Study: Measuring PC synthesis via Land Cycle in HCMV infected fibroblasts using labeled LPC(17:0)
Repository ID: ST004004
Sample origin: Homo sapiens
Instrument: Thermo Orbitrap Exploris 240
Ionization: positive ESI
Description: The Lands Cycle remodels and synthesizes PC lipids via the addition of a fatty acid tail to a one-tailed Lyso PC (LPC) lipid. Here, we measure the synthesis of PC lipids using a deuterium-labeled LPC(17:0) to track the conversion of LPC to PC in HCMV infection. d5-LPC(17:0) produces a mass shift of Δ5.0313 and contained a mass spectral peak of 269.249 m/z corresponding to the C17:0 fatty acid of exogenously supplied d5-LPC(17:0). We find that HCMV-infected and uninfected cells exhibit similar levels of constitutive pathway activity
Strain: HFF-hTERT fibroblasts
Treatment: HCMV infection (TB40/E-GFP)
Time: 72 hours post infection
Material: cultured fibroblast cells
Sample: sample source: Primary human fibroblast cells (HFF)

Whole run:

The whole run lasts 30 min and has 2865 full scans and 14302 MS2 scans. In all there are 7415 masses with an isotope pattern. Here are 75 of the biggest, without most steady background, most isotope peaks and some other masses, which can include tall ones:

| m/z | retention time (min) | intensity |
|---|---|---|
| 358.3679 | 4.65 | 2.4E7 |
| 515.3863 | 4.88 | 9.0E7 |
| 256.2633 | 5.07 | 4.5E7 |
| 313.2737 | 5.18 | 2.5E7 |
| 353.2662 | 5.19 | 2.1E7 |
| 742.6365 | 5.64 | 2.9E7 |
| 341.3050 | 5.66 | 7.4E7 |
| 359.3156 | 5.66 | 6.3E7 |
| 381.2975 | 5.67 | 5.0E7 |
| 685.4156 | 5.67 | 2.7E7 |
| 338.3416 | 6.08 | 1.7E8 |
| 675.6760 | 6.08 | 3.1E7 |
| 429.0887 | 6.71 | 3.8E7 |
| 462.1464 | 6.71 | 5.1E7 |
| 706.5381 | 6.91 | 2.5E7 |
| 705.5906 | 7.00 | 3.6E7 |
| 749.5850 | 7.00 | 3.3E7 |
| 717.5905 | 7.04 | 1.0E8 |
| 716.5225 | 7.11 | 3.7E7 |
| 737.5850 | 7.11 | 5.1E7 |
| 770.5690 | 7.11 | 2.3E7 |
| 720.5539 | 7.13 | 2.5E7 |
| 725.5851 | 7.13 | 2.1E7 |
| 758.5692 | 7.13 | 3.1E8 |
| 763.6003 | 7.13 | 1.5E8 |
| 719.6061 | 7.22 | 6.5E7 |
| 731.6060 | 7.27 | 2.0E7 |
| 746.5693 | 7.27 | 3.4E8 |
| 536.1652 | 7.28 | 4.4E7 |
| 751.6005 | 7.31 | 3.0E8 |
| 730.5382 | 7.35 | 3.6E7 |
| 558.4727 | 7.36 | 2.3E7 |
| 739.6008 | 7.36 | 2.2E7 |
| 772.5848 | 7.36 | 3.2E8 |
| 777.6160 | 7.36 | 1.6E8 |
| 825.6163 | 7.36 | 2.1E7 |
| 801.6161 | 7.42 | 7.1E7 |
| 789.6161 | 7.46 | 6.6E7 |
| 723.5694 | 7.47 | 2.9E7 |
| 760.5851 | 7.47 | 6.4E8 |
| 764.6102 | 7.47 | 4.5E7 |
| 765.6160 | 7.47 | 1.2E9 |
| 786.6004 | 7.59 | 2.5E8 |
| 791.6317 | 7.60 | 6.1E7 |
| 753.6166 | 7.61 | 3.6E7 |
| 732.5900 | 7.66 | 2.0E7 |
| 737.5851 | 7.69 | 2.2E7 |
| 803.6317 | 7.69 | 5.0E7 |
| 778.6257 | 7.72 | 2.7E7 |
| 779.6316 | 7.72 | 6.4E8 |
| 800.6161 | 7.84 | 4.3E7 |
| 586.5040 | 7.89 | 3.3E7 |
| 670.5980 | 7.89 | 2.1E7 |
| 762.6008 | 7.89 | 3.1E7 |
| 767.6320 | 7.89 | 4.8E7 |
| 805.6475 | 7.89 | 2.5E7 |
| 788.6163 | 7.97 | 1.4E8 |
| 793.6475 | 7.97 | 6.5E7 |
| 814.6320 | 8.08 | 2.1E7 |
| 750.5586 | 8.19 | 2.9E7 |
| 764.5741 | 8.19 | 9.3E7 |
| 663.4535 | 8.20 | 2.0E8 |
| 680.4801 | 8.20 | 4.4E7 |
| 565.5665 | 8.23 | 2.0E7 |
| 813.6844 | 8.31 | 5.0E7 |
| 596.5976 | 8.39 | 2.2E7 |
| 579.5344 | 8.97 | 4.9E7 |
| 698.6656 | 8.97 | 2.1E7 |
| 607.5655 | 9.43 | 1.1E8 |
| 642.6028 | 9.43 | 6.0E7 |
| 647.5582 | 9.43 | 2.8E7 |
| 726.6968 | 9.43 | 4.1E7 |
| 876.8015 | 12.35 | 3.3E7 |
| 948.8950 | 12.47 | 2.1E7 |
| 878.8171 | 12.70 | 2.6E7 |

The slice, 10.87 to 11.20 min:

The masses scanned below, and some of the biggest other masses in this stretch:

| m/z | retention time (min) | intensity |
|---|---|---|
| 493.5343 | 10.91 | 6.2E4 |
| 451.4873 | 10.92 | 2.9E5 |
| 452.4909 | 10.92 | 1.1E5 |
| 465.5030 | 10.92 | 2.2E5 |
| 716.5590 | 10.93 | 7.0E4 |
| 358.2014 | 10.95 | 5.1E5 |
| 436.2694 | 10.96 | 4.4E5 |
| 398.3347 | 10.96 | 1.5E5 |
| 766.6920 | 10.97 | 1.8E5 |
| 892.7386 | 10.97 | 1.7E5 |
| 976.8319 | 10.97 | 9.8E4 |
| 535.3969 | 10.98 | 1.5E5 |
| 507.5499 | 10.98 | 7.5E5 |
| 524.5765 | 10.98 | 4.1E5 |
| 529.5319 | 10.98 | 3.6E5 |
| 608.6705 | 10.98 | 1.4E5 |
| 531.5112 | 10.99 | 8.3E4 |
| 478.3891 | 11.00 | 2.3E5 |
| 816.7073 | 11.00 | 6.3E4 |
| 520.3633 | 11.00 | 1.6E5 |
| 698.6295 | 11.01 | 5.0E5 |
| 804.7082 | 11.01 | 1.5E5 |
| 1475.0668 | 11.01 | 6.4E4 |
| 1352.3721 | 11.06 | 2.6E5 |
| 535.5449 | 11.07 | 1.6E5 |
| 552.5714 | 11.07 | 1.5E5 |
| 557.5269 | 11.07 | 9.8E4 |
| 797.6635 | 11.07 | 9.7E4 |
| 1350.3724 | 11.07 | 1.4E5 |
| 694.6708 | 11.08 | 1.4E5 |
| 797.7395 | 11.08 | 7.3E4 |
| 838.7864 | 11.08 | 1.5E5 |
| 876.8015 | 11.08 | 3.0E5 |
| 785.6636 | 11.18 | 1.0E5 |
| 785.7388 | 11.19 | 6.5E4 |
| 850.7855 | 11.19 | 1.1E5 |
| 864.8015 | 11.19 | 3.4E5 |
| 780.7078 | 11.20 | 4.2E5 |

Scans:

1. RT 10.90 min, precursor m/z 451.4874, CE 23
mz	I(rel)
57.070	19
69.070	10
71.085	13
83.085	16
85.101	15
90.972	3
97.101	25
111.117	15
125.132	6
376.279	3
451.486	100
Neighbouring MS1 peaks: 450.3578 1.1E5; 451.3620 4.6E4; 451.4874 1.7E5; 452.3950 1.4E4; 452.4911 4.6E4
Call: C31H63O+; most likely C31H62O as [M+H]+. No structure assigned. Estimated probability 0.92.
Annotated peaks:
- 451.486 = C31H63O+ precursor
- 125.132 = C9H17+
- 111.117 = C8H15+
- 97.101 = C7H13+
- 85.101 = C6H13+
- 83.085 = C6H11+
- 71.085 = C5H11+
- 69.070 = C5H9+
- 57.070 = C4H9+
Possible structures for C31H62O [M+H]+ (probability):
- hentriacontan-6-one, CCCCCCCCCCCCCCCCCCCCCCCCCC(=O)CCCCC: 6%
- hentriacontan-8-one, CCCCCCCCCCCCCCCCCCCCCCCC(=O)CCCCCCC: 5%
- other: 89%

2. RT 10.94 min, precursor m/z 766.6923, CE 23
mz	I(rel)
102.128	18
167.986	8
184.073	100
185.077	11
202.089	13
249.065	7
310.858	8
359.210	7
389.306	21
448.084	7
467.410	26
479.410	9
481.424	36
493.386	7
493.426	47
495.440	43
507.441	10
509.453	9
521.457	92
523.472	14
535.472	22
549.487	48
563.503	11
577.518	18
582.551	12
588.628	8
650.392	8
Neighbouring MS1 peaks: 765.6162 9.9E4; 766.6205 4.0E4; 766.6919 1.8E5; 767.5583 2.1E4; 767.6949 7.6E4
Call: Level 4: C47H92NO6+.
Annotated peaks:
- 577.518 = C37H69O4+ (loss of C10H23NO2)
- 563.503 = C36H67O4+
- 549.487 = C35H65O4+
- 535.472 = C34H63O4+
- 523.472 = C33H63O4+
- 521.457 = C33H61O4+
- 507.441 = C32H59O4+
- 495.440 = C31H59O4+
- 493.426 = C31H57O4+
- 481.424 = C30H57O4+
- 479.410 = C30H55O4+
- 467.410 = C29H55O4+
- 389.306 = C25H41O3+
- 102.128 = C6H16N+

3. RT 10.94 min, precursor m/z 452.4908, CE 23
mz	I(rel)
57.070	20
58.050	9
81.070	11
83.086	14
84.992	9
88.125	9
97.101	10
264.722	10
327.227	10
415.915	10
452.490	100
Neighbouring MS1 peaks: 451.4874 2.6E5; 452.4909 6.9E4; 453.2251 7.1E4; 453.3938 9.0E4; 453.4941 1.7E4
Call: Composition C31H63O+; not identified further. The selected precursor is its M+1 isotope peak.

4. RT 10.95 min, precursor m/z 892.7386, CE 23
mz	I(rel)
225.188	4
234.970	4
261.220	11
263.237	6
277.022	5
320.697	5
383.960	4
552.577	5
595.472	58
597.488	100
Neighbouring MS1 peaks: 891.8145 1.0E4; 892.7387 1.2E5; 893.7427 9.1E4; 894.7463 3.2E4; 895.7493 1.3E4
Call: Lipid: TG 54:8 (C57H94O6, [M+NH4]+).
Annotated peaks:
- 597.488 = C39H65O4+
- 595.472 = C39H63O4+
- 263.237 = C18H31O+
- 261.220 = C18H29O+

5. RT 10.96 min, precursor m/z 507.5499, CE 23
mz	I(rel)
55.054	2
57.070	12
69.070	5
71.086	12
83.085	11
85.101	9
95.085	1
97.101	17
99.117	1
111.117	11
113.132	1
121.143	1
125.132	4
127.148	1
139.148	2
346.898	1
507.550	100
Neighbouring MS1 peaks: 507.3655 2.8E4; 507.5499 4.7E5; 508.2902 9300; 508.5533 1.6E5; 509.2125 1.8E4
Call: Ion formula probably C35H71O+. Estimated probability 0.64.
Annotated peaks:
- 507.550 = C35H71O+ precursor
- 139.148 = C10H19+
- 127.148 = C9H19+
- 125.132 = C9H17+
- 113.132 = C8H17+
- 111.117 = C8H15+
- 99.117 = C7H15+
- 97.101 = C7H13+
- 95.085 = C7H11+
- 85.101 = C6H13+
- 83.085 = C6H11+
- 71.086 = C5H11+
- 69.070 = C5H9+
- 57.070 = C4H9+
- 55.054 = C4H7+
Possible structures for C35H70O [M+H]+ (probability):
- 6-pentatriacontanone, CCCCCCCCCCCCCCCCCCCCCCCCCCCCCC(=O)CCCCC: 5%
- 18-pentatriacontanone, CCCCCCCCCCCCCCCCCC(=O)CCCCCCCCCCCCCCCCC: 4%
- pentatriacontan-16-one, CCCCCCCCCCCCCCCCCCCC(=O)CCCCCCCCCCCCCCC: 4%
- pentatriacontan-8-one, CCCCCCCCCCCCCCCCCCCCCCCCCCCC(=O)CCCCCCC: 4%
- other: 83%

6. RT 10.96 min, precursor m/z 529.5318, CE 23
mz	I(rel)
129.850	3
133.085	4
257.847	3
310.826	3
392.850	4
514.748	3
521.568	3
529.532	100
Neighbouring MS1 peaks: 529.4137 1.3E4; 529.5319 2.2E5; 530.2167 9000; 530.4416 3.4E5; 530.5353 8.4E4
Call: Reads as inorganic or metal-containing ion. Estimated probability 0.65.

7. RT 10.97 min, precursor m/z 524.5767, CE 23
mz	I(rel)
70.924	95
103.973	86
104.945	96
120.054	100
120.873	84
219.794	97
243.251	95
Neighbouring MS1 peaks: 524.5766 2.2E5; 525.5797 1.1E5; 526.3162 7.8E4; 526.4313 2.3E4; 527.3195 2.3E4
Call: Reads as inorganic or metal-containing ion. Estimated probability 0.65.

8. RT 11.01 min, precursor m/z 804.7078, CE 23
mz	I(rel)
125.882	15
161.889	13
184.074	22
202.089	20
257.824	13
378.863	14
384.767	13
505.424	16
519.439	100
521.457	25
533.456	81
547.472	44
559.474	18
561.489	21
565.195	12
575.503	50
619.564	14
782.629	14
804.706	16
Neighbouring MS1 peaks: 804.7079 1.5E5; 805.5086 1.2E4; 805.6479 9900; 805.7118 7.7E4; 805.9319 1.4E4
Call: triacylglycerol; TG 47:3; C50H90O6; [M+NH4]+. Sum composition; the individual chains are not resolved.
Annotated peaks:
- 804.706 = C50H94NO6+ precursor
- 575.503 = C37H67O4+
- 561.489 = C36H65O4+
- 559.474 = C36H63O4+
- 547.472 = C35H63O4+
- 533.456 = C34H61O4+
- 521.457 = C33H61O4+
- 505.424 = C32H57O4+

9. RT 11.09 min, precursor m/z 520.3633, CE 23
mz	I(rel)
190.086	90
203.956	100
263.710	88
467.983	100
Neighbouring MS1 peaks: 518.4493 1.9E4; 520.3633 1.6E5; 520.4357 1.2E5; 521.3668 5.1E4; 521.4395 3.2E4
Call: Ion formula probably C30H50NO6+. Some main peaks are unassigned, so the spectrum may be mixed.

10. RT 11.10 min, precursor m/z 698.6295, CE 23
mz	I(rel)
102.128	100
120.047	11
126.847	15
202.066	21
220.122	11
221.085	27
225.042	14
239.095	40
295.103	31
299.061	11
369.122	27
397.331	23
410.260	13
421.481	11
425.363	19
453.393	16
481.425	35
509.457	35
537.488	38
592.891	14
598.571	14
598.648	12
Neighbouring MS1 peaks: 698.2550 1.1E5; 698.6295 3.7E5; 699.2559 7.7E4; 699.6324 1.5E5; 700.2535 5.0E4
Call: Composition C42H84NO6+; not identified further.

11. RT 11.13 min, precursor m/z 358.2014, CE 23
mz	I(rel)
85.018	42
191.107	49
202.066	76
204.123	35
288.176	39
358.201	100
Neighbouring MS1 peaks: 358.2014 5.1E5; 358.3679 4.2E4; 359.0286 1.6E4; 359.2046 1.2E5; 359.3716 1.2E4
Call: Ion formula probably C21H28NO4+.

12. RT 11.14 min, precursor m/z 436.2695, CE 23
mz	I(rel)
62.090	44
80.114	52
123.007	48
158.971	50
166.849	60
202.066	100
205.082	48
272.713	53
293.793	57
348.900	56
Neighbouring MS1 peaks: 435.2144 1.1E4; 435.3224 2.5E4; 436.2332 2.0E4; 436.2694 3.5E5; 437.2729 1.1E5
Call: Ion formula probably C24H38NO6+. A better scan would help confirm this. Some main peaks are unassigned, so the spectrum may be mixed.

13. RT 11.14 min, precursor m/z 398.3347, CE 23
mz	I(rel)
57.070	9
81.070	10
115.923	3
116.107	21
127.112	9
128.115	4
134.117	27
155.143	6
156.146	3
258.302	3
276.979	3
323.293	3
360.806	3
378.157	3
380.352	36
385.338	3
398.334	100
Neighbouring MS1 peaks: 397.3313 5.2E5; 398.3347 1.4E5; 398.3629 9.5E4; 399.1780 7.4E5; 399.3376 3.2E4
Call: Composition C24H45O4+; not identified further. The selected precursor is its M+1 isotope peak.

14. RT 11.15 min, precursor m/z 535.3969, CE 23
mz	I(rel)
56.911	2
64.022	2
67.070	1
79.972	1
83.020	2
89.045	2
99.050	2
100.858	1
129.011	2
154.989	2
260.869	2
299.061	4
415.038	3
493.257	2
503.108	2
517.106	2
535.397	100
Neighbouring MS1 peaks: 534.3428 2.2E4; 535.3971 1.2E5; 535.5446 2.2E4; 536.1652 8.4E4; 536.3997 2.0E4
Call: Reads as siloxane background ion. A better scan would help confirm this. Estimated probability 0.93.

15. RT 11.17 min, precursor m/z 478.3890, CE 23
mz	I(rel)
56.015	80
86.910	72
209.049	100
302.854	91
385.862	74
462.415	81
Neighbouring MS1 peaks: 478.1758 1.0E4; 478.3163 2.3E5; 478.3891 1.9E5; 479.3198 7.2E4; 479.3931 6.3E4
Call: Ion formula probably C29H52NO4+. A better scan would help confirm this. Some main peaks are unassigned, so the spectrum may be mixed. The spectrum may be mixed.

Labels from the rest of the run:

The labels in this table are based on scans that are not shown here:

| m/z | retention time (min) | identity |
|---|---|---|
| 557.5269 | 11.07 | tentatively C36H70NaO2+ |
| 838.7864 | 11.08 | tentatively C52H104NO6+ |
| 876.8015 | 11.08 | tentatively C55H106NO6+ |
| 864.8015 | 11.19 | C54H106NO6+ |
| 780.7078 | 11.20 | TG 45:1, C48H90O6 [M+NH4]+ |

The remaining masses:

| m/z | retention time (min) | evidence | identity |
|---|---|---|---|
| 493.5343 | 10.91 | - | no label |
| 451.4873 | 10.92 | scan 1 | probably C31H62O [M+H]+ |
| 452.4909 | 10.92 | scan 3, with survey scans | probably an isotope peak of 451.4873 |
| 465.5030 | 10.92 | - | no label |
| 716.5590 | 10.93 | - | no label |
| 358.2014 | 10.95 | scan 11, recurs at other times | tentatively C21H28NO4+ (perhaps background, or a peak's tail) |
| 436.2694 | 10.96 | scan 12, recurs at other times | tentatively C24H38NO6+ (the spectrum may be mixed) (perhaps background, or a peak's tail) |
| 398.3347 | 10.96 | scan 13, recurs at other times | perhaps an isotope peak of C24H45O4+ (perhaps background, or a peak's tail) |
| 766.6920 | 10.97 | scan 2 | C47H92NO6+ |
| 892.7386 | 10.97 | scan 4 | TG 54:8, C57H94O6 [M+NH4]+ |
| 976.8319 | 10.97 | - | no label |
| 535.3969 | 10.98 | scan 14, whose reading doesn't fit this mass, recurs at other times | no label (perhaps background, or a peak's tail) |
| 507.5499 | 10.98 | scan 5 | tentatively C35H71O+ |
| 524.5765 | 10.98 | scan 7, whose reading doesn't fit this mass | no label |
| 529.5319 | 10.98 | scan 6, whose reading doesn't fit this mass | no label |
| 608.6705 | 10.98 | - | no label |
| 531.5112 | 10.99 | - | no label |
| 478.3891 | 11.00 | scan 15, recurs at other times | tentatively C29H52NO4+ (the spectrum may be mixed) (perhaps background, or a peak's tail) |
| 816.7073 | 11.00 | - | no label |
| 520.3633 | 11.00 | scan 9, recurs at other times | tentatively C30H50NO6+ (the spectrum may be mixed) (perhaps background, or a peak's tail) |
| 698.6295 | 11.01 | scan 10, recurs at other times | probably C42H84NO6+ (perhaps background, or a peak's tail) |
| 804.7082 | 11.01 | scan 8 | TG 47:3, C50H90O6 [M+NH4]+ |
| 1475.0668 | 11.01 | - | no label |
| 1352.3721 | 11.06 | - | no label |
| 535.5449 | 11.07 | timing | probably [M+H]+ of the molecule that gives 557.5269 (tentatively C36H70O2) |
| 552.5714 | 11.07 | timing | probably [M+NH4]+ of the molecule that gives 557.5269 (tentatively C36H70O2) |
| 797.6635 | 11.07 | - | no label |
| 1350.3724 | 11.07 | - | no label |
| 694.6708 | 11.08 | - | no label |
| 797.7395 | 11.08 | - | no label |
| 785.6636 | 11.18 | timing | probably [M+Na]+ of the molecule that gives 780.7078 (TG 45:1) |
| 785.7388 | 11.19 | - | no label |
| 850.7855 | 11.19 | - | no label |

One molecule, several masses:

- At 11.07 min, 3 masses probably come from one molecule, C36H70O2: 557.5269 [M+Na]+, 535.5449 [M+H]+ and 552.5714 [M+NH4]+.
- At 11.20 min, 2 masses probably come from one molecule, TG 45:1 (C48H90O6): 780.7078 [M+NH4]+ and 785.6636 [M+Na]+.